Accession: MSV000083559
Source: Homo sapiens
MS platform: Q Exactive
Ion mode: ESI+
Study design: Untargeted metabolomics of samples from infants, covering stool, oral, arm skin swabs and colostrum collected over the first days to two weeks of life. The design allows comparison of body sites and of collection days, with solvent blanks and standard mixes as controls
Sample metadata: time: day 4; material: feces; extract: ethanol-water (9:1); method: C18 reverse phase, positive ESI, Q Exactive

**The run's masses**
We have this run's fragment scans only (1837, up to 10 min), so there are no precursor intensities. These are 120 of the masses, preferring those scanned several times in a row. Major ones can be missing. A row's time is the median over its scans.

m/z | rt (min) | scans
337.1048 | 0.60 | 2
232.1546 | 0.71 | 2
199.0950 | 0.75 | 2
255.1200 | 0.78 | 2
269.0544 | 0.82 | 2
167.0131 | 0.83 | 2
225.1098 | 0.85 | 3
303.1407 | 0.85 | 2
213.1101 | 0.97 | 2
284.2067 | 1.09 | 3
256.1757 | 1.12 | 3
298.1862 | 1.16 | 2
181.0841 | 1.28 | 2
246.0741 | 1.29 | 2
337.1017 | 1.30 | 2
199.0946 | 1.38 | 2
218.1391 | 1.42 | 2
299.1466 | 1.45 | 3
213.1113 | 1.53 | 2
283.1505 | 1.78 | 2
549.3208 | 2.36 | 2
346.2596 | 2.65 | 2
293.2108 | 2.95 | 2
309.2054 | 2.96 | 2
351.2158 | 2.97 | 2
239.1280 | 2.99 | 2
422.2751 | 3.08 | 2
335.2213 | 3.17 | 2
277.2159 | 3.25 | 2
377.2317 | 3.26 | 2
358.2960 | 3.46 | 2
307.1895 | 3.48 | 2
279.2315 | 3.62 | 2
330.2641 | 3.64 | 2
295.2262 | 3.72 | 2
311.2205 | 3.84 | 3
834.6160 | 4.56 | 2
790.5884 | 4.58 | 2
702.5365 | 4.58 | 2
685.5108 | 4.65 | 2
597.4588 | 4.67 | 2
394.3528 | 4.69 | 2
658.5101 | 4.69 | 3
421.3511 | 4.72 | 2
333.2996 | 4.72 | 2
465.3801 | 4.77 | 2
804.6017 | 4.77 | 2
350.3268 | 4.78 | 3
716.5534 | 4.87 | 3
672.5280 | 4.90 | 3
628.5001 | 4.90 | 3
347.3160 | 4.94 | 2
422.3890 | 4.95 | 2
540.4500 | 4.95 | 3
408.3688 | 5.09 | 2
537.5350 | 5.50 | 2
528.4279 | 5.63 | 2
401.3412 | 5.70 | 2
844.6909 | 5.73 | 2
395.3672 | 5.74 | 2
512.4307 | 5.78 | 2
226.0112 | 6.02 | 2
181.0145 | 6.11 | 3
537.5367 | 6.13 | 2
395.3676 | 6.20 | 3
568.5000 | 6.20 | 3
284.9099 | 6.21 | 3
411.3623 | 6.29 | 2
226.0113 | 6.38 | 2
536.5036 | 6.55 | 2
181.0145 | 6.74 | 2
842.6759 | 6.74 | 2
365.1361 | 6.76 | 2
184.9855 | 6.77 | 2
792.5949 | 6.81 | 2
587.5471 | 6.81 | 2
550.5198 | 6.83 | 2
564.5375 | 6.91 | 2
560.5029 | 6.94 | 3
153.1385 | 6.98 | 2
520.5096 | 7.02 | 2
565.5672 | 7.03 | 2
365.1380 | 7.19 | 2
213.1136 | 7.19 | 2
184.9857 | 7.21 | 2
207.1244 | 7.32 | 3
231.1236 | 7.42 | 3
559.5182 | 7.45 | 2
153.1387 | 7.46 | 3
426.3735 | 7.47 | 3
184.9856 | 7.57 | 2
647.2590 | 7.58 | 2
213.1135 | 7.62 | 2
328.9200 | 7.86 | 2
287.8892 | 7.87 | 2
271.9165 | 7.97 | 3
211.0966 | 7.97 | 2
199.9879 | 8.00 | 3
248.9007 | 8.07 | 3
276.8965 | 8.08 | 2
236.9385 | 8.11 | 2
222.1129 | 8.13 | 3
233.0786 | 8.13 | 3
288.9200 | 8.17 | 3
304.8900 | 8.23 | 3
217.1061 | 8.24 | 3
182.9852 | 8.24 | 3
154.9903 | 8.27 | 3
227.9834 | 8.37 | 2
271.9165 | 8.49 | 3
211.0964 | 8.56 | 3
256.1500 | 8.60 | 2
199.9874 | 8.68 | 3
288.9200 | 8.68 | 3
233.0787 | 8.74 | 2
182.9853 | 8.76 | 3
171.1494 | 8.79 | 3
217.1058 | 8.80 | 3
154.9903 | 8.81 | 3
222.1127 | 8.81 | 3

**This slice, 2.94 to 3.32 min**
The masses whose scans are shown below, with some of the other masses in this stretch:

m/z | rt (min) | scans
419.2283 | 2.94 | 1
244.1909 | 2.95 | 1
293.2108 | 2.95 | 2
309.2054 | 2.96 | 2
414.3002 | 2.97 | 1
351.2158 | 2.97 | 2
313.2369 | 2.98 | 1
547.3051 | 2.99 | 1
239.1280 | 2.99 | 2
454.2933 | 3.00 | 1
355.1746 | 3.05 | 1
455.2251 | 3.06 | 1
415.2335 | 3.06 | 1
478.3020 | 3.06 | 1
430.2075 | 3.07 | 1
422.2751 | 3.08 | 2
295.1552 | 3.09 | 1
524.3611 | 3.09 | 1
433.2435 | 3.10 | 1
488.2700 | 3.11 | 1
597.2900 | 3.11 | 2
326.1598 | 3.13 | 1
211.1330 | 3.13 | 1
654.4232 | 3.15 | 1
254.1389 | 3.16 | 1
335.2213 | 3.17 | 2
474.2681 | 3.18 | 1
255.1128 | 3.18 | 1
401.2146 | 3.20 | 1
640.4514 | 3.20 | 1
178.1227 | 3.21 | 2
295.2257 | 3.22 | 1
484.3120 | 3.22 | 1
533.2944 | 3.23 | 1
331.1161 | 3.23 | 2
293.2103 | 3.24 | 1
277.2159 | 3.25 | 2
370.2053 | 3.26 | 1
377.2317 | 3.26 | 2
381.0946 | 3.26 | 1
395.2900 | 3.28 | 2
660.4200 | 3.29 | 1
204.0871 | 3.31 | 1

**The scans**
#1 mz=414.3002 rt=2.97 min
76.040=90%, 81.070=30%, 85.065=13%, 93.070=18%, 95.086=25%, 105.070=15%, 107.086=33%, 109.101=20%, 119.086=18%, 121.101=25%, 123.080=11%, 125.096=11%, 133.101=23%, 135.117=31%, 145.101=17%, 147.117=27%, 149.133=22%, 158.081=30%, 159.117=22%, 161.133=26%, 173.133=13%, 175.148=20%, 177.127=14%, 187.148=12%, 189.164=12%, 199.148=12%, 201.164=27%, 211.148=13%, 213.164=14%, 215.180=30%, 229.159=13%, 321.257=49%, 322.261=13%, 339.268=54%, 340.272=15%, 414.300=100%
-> The ion is C26H40NO3+. Likely class: Steroids and steroid derivatives. May be an in-source fragment.
Fragment ions: m/z 76.040 C2H6NO2+; m/z 81.070 C6H9+; m/z 85.065 C5H9O+; m/z 93.070 C7H9+; m/z 95.086 C7H11+; m/z 105.070 C8H9+; m/z 107.086 C8H11+; m/z 109.101 C8H13+; m/z 119.086 C9H11+; m/z 121.101 C9H13+; m/z 123.080 C8H11O+; m/z 125.096 C8H13O+; m/z 133.101 C10H13+; m/z 135.117 C10H15+; m/z 145.101 C11H13+; m/z 147.117 C11H15+; m/z 149.133 C11H17+; m/z 158.081 C7H12NO3+; m/z 159.117 C12H15+; m/z 161.133 C12H17+; m/z 173.133 C13H17+; m/z 175.148 C13H19+; m/z 177.127 C12H17O+; m/z 187.148 C14H19+; m/z 189.164 C14H21+; m/z 199.148 C15H19+; m/z 201.164 C15H21+; m/z 211.148 C16H19+; m/z 213.164 C16H21+; m/z 215.180 C16H23+; m/z 229.159 C16H21O+; m/z 321.257 C24H33+ loss of C2H7NO3; m/z 339.268 C24H35O+ loss of C2H5NO2; m/z 414.300 precursor

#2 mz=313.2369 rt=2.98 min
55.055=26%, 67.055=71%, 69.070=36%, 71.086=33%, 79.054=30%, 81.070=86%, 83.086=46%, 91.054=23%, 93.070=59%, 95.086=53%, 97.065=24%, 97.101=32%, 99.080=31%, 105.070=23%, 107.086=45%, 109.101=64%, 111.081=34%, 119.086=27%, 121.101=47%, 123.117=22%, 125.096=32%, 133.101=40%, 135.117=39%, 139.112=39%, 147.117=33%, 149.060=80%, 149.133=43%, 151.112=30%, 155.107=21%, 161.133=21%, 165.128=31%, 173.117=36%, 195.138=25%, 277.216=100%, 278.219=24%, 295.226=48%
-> The ion is C18H33O4+.
Fragment ions: m/z 55.055 C4H7+; m/z 67.055 C5H7+; m/z 69.070 C5H9+; m/z 71.086 C5H11+; m/z 79.054 C6H7+; m/z 81.070 C6H9+; m/z 83.086 C6H11+; m/z 91.054 C7H7+; m/z 93.070 C7H9+; m/z 95.086 C7H11+; m/z 97.065 C6H9O+; m/z 97.101 C7H13+; m/z 99.080 C6H11O+; m/z 105.070 C8H9+; m/z 107.086 C8H11+; m/z 109.101 C8H13+; m/z 111.081 C7H11O+; m/z 119.086 C9H11+; m/z 121.101 C9H13+; m/z 123.117 C9H15+; m/z 125.096 C8H13O+; m/z 133.101 C10H13+; m/z 135.117 C10H15+; m/z 139.112 C9H15O+; m/z 147.117 C11H15+; m/z 149.060 C9H9O2+; m/z 149.133 C11H17+; m/z 151.112 C10H15O+; m/z 155.107 C9H15O2+; m/z 161.133 C12H17+; m/z 165.128 C11H17O+; m/z 173.117 C9H17O3+; m/z 195.138 C12H19O2+; m/z 277.216 C18H29O2+ loss of 2 H2O; m/z 295.226 C18H31O3+ loss of H2O

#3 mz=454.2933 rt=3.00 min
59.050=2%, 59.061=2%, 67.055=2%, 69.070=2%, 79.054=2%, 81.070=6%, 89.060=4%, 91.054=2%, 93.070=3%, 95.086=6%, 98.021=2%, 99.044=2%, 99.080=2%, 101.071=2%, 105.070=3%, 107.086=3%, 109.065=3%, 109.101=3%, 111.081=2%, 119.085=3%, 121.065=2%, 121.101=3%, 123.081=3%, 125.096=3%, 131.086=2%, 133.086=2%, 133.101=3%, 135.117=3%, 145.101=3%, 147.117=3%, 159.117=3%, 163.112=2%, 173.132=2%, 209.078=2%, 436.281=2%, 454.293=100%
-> The ion is C26H41NNaO4+. Another ion of the same compound would help confirm this.
Fragment ions: m/z 59.050 C3H7O+; m/z 67.055 C5H7+; m/z 69.070 C5H9+; m/z 79.054 C6H7+; m/z 81.070 C6H9+; m/z 91.054 C7H7+; m/z 93.070 C7H9+; m/z 95.086 C7H11+; m/z 98.021 C2H5NNaO2+; m/z 99.044 C5H7O2+; m/z 99.080 C6H11O+; m/z 105.070 C8H9+; m/z 107.086 C8H11+; m/z 109.065 C7H9O+; m/z 109.101 C8H13+; m/z 111.081 C7H11O+; m/z 119.085 C9H11+; m/z 121.065 C8H9O+; m/z 121.101 C9H13+; m/z 123.081 C8H11O+; m/z 125.096 C8H13O+; m/z 131.086 C10H11+; m/z 133.101 C10H13+; m/z 135.117 C10H15+; m/z 145.101 C11H13+; m/z 147.117 C11H15+; m/z 159.117 C12H15+; m/z 163.112 C11H15O+; m/z 173.132 C13H17+; m/z 209.078 C9H14NaO4+; m/z 436.281 C26H39NNaO3+ loss of H2O; m/z 454.293 precursor

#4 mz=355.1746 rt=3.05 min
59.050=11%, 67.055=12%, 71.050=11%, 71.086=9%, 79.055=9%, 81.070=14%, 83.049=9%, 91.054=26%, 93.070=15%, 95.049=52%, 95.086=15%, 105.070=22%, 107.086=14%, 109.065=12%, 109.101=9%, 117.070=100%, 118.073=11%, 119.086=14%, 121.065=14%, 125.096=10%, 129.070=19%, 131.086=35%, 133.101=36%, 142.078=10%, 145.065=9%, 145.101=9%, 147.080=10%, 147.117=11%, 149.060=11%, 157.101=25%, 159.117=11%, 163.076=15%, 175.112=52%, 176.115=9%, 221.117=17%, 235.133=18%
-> Ion C18H27O7+, likely [M+H]+ of C18H26O7; structure open.
Fragment ions: m/z 59.050 C3H7O+; m/z 67.055 C5H7+; m/z 71.050 C4H7O+; m/z 71.086 C5H11+; m/z 79.055 C6H7+; m/z 81.070 C6H9+; m/z 83.049 C5H7O+; m/z 91.054 C7H7+; m/z 93.070 C7H9+; m/z 95.049 C6H7O+; m/z 95.086 C7H11+; m/z 105.070 C8H9+; m/z 107.086 C8H11+; m/z 109.065 C7H9O+; m/z 109.101 C8H13+; m/z 117.070 C9H9+; m/z 119.086 C9H11+; m/z 121.065 C8H9O+; m/z 125.096 C8H13O+; m/z 129.070 C10H9+; m/z 131.086 C10H11+; m/z 133.101 C10H13+; m/z 142.078 C11H10+•; m/z 145.065 C10H9O+; m/z 145.101 C11H13+; m/z 147.080 C10H11O+; m/z 147.117 C11H15+; m/z 149.060 C9H9O2+; m/z 157.101 C12H13+; m/z 159.117 C12H15+; m/z 163.076 C10H11O2+; m/z 175.112 C12H15O+; m/z 221.117 C13H17O3+; m/z 235.133 C14H19O3+

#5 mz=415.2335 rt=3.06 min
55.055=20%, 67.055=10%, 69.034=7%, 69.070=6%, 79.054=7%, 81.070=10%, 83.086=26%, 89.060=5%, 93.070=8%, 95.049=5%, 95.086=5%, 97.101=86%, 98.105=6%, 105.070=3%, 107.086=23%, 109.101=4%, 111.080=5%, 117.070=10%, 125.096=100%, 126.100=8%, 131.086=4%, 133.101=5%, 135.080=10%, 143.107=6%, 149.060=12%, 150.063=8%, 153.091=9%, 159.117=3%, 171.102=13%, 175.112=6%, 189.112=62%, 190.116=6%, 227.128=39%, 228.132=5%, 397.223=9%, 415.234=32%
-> The ion is C21H35O8+.
Fragment ions: m/z 55.055 C4H7+; m/z 67.055 C5H7+; m/z 69.034 C4H5O+; m/z 69.070 C5H9+; m/z 79.054 C6H7+; m/z 81.070 C6H9+; m/z 83.086 C6H11+; m/z 89.060 C4H9O2+; m/z 93.070 C7H9+; m/z 95.049 C6H7O+; m/z 95.086 C7H11+; m/z 97.101 C7H13+; m/z 107.086 C8H11+; m/z 109.101 C8H13+; m/z 111.080 C7H11O+; m/z 117.070 C9H9+; m/z 125.096 C8H13O+; m/z 133.101 C10H13+; m/z 135.080 C9H11O+; m/z 143.107 C8H15O2+; m/z 149.060 C9H9O2+; m/z 153.091 C9H13O2+; m/z 171.102 C9H15O3+; m/z 175.112 C12H15O+; m/z 189.112 C9H17O4+; m/z 227.128 C12H19O4+; m/z 397.223 C21H33O7+ loss of H2O; m/z 415.234 precursor

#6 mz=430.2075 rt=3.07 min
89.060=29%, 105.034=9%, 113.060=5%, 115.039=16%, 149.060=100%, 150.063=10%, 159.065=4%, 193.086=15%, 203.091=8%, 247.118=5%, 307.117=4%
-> Ion C20H32NO9+, likely [M+NH4]+ of C20H28O9; structure open. Likely class: Benzene and substituted derivatives.
Candidates for C20H28O9 [M+NH4]+, with the chance of each: O=C(CCCC(=O)OCCOCCOC(=O)c1ccccc1)OCCOCCO (in silico), p=0.12; not listed, p=0.88
Fragment ions: m/z 89.060 C4H9O2+; m/z 105.034 C7H5O+; m/z 113.060 C6H9O2+; m/z 115.039 C5H7O3+; m/z 149.060 C9H9O2+; m/z 193.086 C11H13O3+; m/z 203.091 C9H15O5+; m/z 247.118 C11H19O6+

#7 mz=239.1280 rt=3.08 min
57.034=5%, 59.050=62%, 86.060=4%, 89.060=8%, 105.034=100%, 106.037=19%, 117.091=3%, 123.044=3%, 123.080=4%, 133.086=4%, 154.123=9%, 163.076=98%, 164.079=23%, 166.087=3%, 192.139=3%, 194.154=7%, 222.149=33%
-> Ion C13H19O4+, likely [M+H]+ of C13H18O4; structure open. Likely class: Benzene and substituted derivatives.
Candidates for C13H18O4 [M+H]+, with the chance of each: 1-(2-hydroxypropoxy)propan-2-yl benzoate, CC(O)COCC(C)OC(=O)c1ccccc1, p=0.10; not listed, p=0.90
Fragment ions: m/z 57.034 C3H5O+; m/z 59.050 C3H7O+; m/z 89.060 C4H9O2+; m/z 105.034 C7H5O+; m/z 163.076 C10H11O2+ loss of C3H8O2

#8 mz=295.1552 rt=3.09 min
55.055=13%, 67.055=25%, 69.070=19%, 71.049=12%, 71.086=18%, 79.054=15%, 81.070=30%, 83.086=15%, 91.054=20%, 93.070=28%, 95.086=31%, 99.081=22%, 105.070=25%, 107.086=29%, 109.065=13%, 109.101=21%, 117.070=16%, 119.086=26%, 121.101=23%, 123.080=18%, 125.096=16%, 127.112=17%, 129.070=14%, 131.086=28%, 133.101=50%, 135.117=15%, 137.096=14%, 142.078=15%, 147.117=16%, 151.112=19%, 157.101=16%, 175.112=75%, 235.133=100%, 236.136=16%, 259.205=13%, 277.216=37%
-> Ion C16H23O5+, likely [M+H]+ of C16H22O5; structure open.
Fragment ions: m/z 55.055 C4H7+; m/z 67.055 C5H7+; m/z 69.070 C5H9+; m/z 71.049 C4H7O+; m/z 71.086 C5H11+; m/z 79.054 C6H7+; m/z 81.070 C6H9+; m/z 83.086 C6H11+; m/z 91.054 C7H7+; m/z 93.070 C7H9+; m/z 95.086 C7H11+; m/z 99.081 C6H11O+; m/z 105.070 C8H9+; m/z 107.086 C8H11+; m/z 109.065 C7H9O+; m/z 109.101 C8H13+; m/z 117.070 C9H9+; m/z 119.086 C9H11+; m/z 121.101 C9H13+; m/z 123.080 C8H11O+; m/z 125.096 C8H13O+; m/z 127.112 C8H15O+; m/z 129.070 C10H9+; m/z 131.086 C10H11+; m/z 133.101 C10H13+; m/z 135.117 C10H15+; m/z 137.096 C9H13O+; m/z 142.078 C11H10+•; m/z 147.117 C11H15+; m/z 151.112 C10H15O+; m/z 157.101 C12H13+; m/z 175.112 C12H15O+; m/z 235.133 C14H19O3+ loss of C2H4O2

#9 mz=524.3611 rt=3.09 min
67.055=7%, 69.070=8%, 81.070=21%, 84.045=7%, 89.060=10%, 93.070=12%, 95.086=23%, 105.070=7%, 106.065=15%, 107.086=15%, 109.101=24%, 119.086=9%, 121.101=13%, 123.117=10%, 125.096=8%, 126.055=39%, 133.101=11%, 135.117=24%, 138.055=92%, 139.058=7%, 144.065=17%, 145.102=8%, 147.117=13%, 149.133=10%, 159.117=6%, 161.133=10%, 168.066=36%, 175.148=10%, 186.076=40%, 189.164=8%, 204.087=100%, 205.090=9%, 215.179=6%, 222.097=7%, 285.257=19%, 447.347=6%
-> Ion C29H50NO7+, likely [M+H]+ of C29H49NO7; structure open.
Candidates for C29H49NO7 [M+H]+, with the chance of each: CC(=O)NC1C(OC(C)C2CCC3C4CCC5CC(O)CCC5(C)C4CCC23C)OC(CO)C(O)C1O (in silico), p=0.08; CC(=O)NC1C(OC2CCC3(C)C(CCC4C3CCC3(C)C(C(C)O)CCC43)C2)OC(CO)C(O)C1O (in silico), p=0.08; not listed, p=0.84
Fragment ions: m/z 67.055 C5H7+; m/z 69.070 C5H9+; m/z 81.070 C6H9+; m/z 84.045 C4H6NO+; m/z 93.070 C7H9+; m/z 95.086 C7H11+; m/z 105.070 C8H9+; m/z 106.065 C7H8N+; m/z 107.086 C8H11+; m/z 109.101 C8H13+; m/z 119.086 C9H11+; m/z 121.101 C9H13+; m/z 123.117 C9H15+; m/z 125.096 C8H13O+; m/z 126.055 C6H8NO2+; m/z 133.101 C10H13+; m/z 135.117 C10H15+; m/z 138.055 C7H8NO2+; m/z 144.065 C6H10NO3+; m/z 145.102 C11H13+; m/z 147.117 C11H15+; m/z 149.133 C11H17+; m/z 159.117 C12H15+; m/z 161.133 C12H17+; m/z 168.066 C8H10NO3+; m/z 175.148 C13H19+; m/z 186.076 C8H12NO4+; m/z 189.164 C14H21+; m/z 204.087 C8H14NO5+; m/z 215.179 C16H23+; m/z 222.097 C8H16NO6+; m/z 285.257 C21H33+; m/z 447.347 C28H47O4+ loss of CH3NO3

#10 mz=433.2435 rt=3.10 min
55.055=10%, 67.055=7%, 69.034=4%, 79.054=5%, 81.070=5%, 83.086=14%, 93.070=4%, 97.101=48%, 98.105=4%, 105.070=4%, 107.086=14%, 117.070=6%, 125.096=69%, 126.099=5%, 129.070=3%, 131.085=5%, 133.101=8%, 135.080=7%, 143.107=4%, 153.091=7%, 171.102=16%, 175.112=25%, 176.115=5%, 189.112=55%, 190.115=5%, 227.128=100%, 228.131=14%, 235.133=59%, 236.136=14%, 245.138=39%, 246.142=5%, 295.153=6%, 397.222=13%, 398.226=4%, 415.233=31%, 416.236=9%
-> Best ion formula, uncertain: C21H37O9+.
Fragment ions: m/z 55.055 C4H7+; m/z 67.055 C5H7+; m/z 79.054 C6H7+; m/z 81.070 C6H9+; m/z 83.086 C6H11+; m/z 93.070 C7H9+; m/z 97.101 C7H13+; m/z 107.086 C8H11+; m/z 117.070 C9H9+; m/z 125.096 C8H13O+; m/z 131.085 C10H11+; m/z 133.101 C10H13+; m/z 135.080 C9H11O+; m/z 143.107 C8H15O2+; m/z 153.091 C9H13O2+; m/z 171.102 C9H15O3+; m/z 175.112 C12H15O+; m/z 189.112 C9H17O4+; m/z 227.128 C12H19O4+; m/z 235.133 C14H19O3+; m/z 245.138 C12H21O5+; m/z 397.222 C21H33O7+ loss of 2 H2O; m/z 415.233 C21H35O8+ loss of H2O

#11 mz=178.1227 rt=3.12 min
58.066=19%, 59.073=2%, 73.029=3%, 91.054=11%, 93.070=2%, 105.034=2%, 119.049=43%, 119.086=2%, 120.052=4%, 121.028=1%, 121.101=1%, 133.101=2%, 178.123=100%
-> The ion is C11H16NO+.
Candidates for C11H16NO [M]+, with the chance of each: (3-formylphenyl)methyl-trimethylazanium, C[N+](C)(C)Cc1cccc(C=O)c1, p=0.34; (2-formylphenyl)methyl-trimethylazanium, C[N+](C)(C)Cc1ccccc1C=O, p=0.27; trimethyl(phenacyl)azanium, C[N+](C)(C)CC(=O)c1ccccc1, p=0.16; (4-formylphenyl)methyl-trimethylazanium, C[N+](C)(C)Cc1ccc(C=O)cc1, p=0.04; not listed, p=0.19
Fragment ions: m/z 58.066 C3H8N+; m/z 91.054 C7H7+ loss of C4H9NO; m/z 105.034 C7H5O+ loss of C4H11N; m/z 119.049 C8H7O+ loss of C3H9N; m/z 133.101 C10H13+ loss of CH3NO; m/z 178.123 precursor

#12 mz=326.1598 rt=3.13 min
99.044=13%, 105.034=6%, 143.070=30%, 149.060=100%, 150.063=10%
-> Ion C16H24NO6+, likely [M+NH4]+ of C16H20O6; structure open. Likely class: Benzene and substituted derivatives.
Candidates for C16H20O6 [M+NH4]+, with the chance of each: CC(=O)CCC(=O)OCCOCCOC(=O)c1ccccc1 (in silico), p=0.20; not listed, p=0.80
Fragment ions: m/z 99.044 C5H7O2+; m/z 105.034 C7H5O+; m/z 143.070 C7H11O3+; m/z 149.060 C9H9O2+

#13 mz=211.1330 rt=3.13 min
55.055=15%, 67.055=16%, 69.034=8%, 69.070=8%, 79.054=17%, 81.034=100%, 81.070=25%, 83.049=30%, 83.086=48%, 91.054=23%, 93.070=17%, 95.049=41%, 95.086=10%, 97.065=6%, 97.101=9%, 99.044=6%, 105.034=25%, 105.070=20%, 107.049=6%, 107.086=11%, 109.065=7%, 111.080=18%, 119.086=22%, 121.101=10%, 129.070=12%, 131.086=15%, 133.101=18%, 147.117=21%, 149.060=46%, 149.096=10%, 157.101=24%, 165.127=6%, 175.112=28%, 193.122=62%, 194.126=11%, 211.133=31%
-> The ion is C12H19O3+. May be an in-source fragment.
Fragment ions: m/z 55.055 C4H7+; m/z 67.055 C5H7+; m/z 69.034 C4H5O+; m/z 69.070 C5H9+; m/z 79.054 C6H7+; m/z 81.034 C5H5O+; m/z 81.070 C6H9+; m/z 83.049 C5H7O+; m/z 83.086 C6H11+; m/z 91.054 C7H7+; m/z 93.070 C7H9+; m/z 95.049 C6H7O+; m/z 95.086 C7H11+; m/z 97.065 C6H9O+; m/z 97.101 C7H13+; m/z 99.044 C5H7O2+; m/z 105.034 C7H5O+; m/z 105.070 C8H9+; m/z 107.049 C7H7O+; m/z 107.086 C8H11+; m/z 109.065 C7H9O+; m/z 111.080 C7H11O+; m/z 119.086 C9H11+ loss of C3H8O3; m/z 121.101 C9H13+ loss of C3H6O3; m/z 129.070 C10H9+; m/z 131.086 C10H11+; m/z 133.101 C10H13+ loss of C2H6O3; m/z 147.117 C11H15+ loss of CH2O2 + H2O; m/z 149.060 C9H9O2+; m/z 149.096 C10H13O+ loss of C2H6O2; m/z 157.101 C12H13+ loss of 3 H2O; m/z 165.127 C11H17O+ loss of CH2O2; m/z 175.112 C12H15O+ loss of 2 H2O; m/z 193.122 C12H17O2+ loss of H2O; m/z 211.133 precursor

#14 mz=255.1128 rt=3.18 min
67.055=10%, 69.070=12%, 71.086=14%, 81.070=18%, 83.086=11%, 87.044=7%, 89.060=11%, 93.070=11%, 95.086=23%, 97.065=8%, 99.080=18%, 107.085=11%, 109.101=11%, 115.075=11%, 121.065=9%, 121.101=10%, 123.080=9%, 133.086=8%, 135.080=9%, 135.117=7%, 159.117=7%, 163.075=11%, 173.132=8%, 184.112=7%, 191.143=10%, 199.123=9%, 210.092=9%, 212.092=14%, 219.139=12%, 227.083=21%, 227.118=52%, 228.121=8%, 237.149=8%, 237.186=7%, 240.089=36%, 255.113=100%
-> Best ion formula, uncertain: C15H15N2O2+. The call may need more than this one scan.
Fragment ions: m/z 67.055 C5H7+; m/z 69.070 C5H9+; m/z 81.070 C6H9+; m/z 87.044 C4H7O2+; m/z 93.070 C7H9+; m/z 95.086 C7H11+; m/z 97.065 C6H9O+; m/z 107.085 C8H11+; m/z 121.065 C8H9O+; m/z 123.080 C8H11O+; m/z 135.080 C9H11O+; m/z 159.117 C12H15+ loss of C3N2O2; m/z 163.075 C10H11O2+ loss of C5H4N2; m/z 184.112 C13H14N+ loss of C2HNO2; m/z 199.123 C13H15N2+ loss of C2O2; m/z 210.092 C14H12NO+ loss of CH3NO; m/z 227.083 C13H11N2O2+ loss of C2H4; m/z 227.118 C14H15N2O+ loss of CO; m/z 240.089 C14H12N2O2+•; m/z 255.113 precursor

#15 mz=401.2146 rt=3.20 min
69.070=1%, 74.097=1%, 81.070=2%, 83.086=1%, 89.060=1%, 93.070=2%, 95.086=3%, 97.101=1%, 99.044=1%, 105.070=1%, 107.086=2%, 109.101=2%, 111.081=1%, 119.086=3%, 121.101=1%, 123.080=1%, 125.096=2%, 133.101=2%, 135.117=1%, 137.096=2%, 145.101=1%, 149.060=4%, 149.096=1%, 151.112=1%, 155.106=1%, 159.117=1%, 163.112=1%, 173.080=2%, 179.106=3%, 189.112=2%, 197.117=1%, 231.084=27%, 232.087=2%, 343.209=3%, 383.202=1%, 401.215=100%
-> Ion C18H34NaO8+, likely [M+Na]+ of C18H34O8; structure open.
Fragment ions: m/z 69.070 C5H9+; m/z 81.070 C6H9+; m/z 83.086 C6H11+; m/z 89.060 C4H9O2+; m/z 93.070 C7H9+; m/z 95.086 C7H11+; m/z 97.101 C7H13+; m/z 99.044 C5H7O2+; m/z 105.070 C8H9+; m/z 107.086 C8H11+; m/z 109.101 C8H13+; m/z 111.081 C7H11O+; m/z 119.086 C9H11+; m/z 121.101 C9H13+; m/z 123.080 C8H11O+; m/z 125.096 C8H13O+; m/z 133.101 C10H13+; m/z 135.117 C10H15+; m/z 137.096 C9H13O+; m/z 149.060 C9H9O2+; m/z 149.096 C10H13O+; m/z 151.112 C10H15O+; m/z 155.106 C9H15O2+; m/z 159.117 C12H15+; m/z 163.112 C11H15O+; m/z 179.106 C11H15O2+; m/z 189.112 C9H17O4+; m/z 197.117 C11H17O3+; m/z 231.084 C8H16NaO6+; m/z 343.209 C16H32NaO6+ loss of C2H2O2; m/z 383.202 C18H32NaO7+ loss of H2O; m/z 401.215 precursor

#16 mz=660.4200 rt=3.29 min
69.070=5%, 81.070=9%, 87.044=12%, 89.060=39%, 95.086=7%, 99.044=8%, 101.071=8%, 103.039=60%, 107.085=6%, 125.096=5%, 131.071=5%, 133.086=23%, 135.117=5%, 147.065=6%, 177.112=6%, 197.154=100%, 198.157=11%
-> Ion C30H62NO14+, likely [M+NH4]+ of C30H58O14; structure open.
Fragment ions: m/z 69.070 C5H9+; m/z 81.070 C6H9+; m/z 87.044 C4H7O2+; m/z 89.060 C4H9O2+; m/z 95.086 C7H11+; m/z 99.044 C5H7O2+; m/z 103.039 C4H7O3+; m/z 107.085 C8H11+; m/z 125.096 C8H13O+; m/z 131.071 C6H11O3+; m/z 133.086 C6H13O3+; m/z 135.117 C10H15+; m/z 147.065 C6H11O4+; m/z 177.112 C8H17O4+; m/z 197.154 C12H21O2+

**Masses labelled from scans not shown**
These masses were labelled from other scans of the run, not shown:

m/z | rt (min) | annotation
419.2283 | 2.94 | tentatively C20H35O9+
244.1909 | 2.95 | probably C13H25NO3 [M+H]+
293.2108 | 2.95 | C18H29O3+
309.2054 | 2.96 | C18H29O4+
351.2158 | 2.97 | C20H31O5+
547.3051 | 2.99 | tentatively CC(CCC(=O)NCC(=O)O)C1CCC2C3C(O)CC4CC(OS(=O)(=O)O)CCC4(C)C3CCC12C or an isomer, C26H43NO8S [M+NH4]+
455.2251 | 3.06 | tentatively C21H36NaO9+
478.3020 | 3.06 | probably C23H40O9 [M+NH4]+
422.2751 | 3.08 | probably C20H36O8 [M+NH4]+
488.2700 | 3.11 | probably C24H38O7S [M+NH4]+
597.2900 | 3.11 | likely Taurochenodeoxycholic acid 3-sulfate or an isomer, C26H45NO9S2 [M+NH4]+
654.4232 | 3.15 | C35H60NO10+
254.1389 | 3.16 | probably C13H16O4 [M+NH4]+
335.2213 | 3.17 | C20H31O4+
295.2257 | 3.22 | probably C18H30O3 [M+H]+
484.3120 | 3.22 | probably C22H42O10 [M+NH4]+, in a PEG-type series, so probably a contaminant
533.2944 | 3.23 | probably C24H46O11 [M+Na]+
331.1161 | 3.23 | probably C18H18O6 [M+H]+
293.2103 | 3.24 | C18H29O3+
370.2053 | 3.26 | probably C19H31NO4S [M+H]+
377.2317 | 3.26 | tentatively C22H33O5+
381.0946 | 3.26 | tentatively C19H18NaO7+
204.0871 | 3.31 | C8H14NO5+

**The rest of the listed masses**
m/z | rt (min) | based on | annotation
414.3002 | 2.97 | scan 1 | C26H40NO3+
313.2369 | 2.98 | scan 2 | C18H33O4+
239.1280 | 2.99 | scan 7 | probably C13H18O4 [M+H]+
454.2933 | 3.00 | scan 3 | probably C26H41NNaO4+
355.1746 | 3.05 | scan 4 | probably C18H26O7 [M+H]+
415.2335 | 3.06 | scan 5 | C21H35O8+
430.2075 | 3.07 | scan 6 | probably C20H28O9 [M+NH4]+
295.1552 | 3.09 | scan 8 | probably C16H22O5 [M+H]+
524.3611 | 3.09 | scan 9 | probably C29H49NO7 [M+H]+
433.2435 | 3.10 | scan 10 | tentatively C21H37O9+
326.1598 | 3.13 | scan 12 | probably C16H20O6 [M+NH4]+
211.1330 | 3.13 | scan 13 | C12H19O3+
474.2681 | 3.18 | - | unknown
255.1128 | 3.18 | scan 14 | tentatively C15H15N2O2+
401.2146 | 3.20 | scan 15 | probably C18H34O8 [M+Na]+
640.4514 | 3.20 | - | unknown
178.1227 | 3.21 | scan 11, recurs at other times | C11H16NO+ (perhaps background, or a peak's tail)
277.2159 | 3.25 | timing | probably [M+H-H2O]+ of the molecule that gives 295.2257 (C18H30O3)
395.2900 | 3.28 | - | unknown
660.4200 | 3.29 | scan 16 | probably C30H58O14 [M+NH4]+, in a PEG-type series, so probably a contaminant

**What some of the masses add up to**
- At 3.22 min, 2 masses probably come from one molecule, C18H30O3: 295.2257 [M+H]+ and 277.2159 [M+H-H2O]+.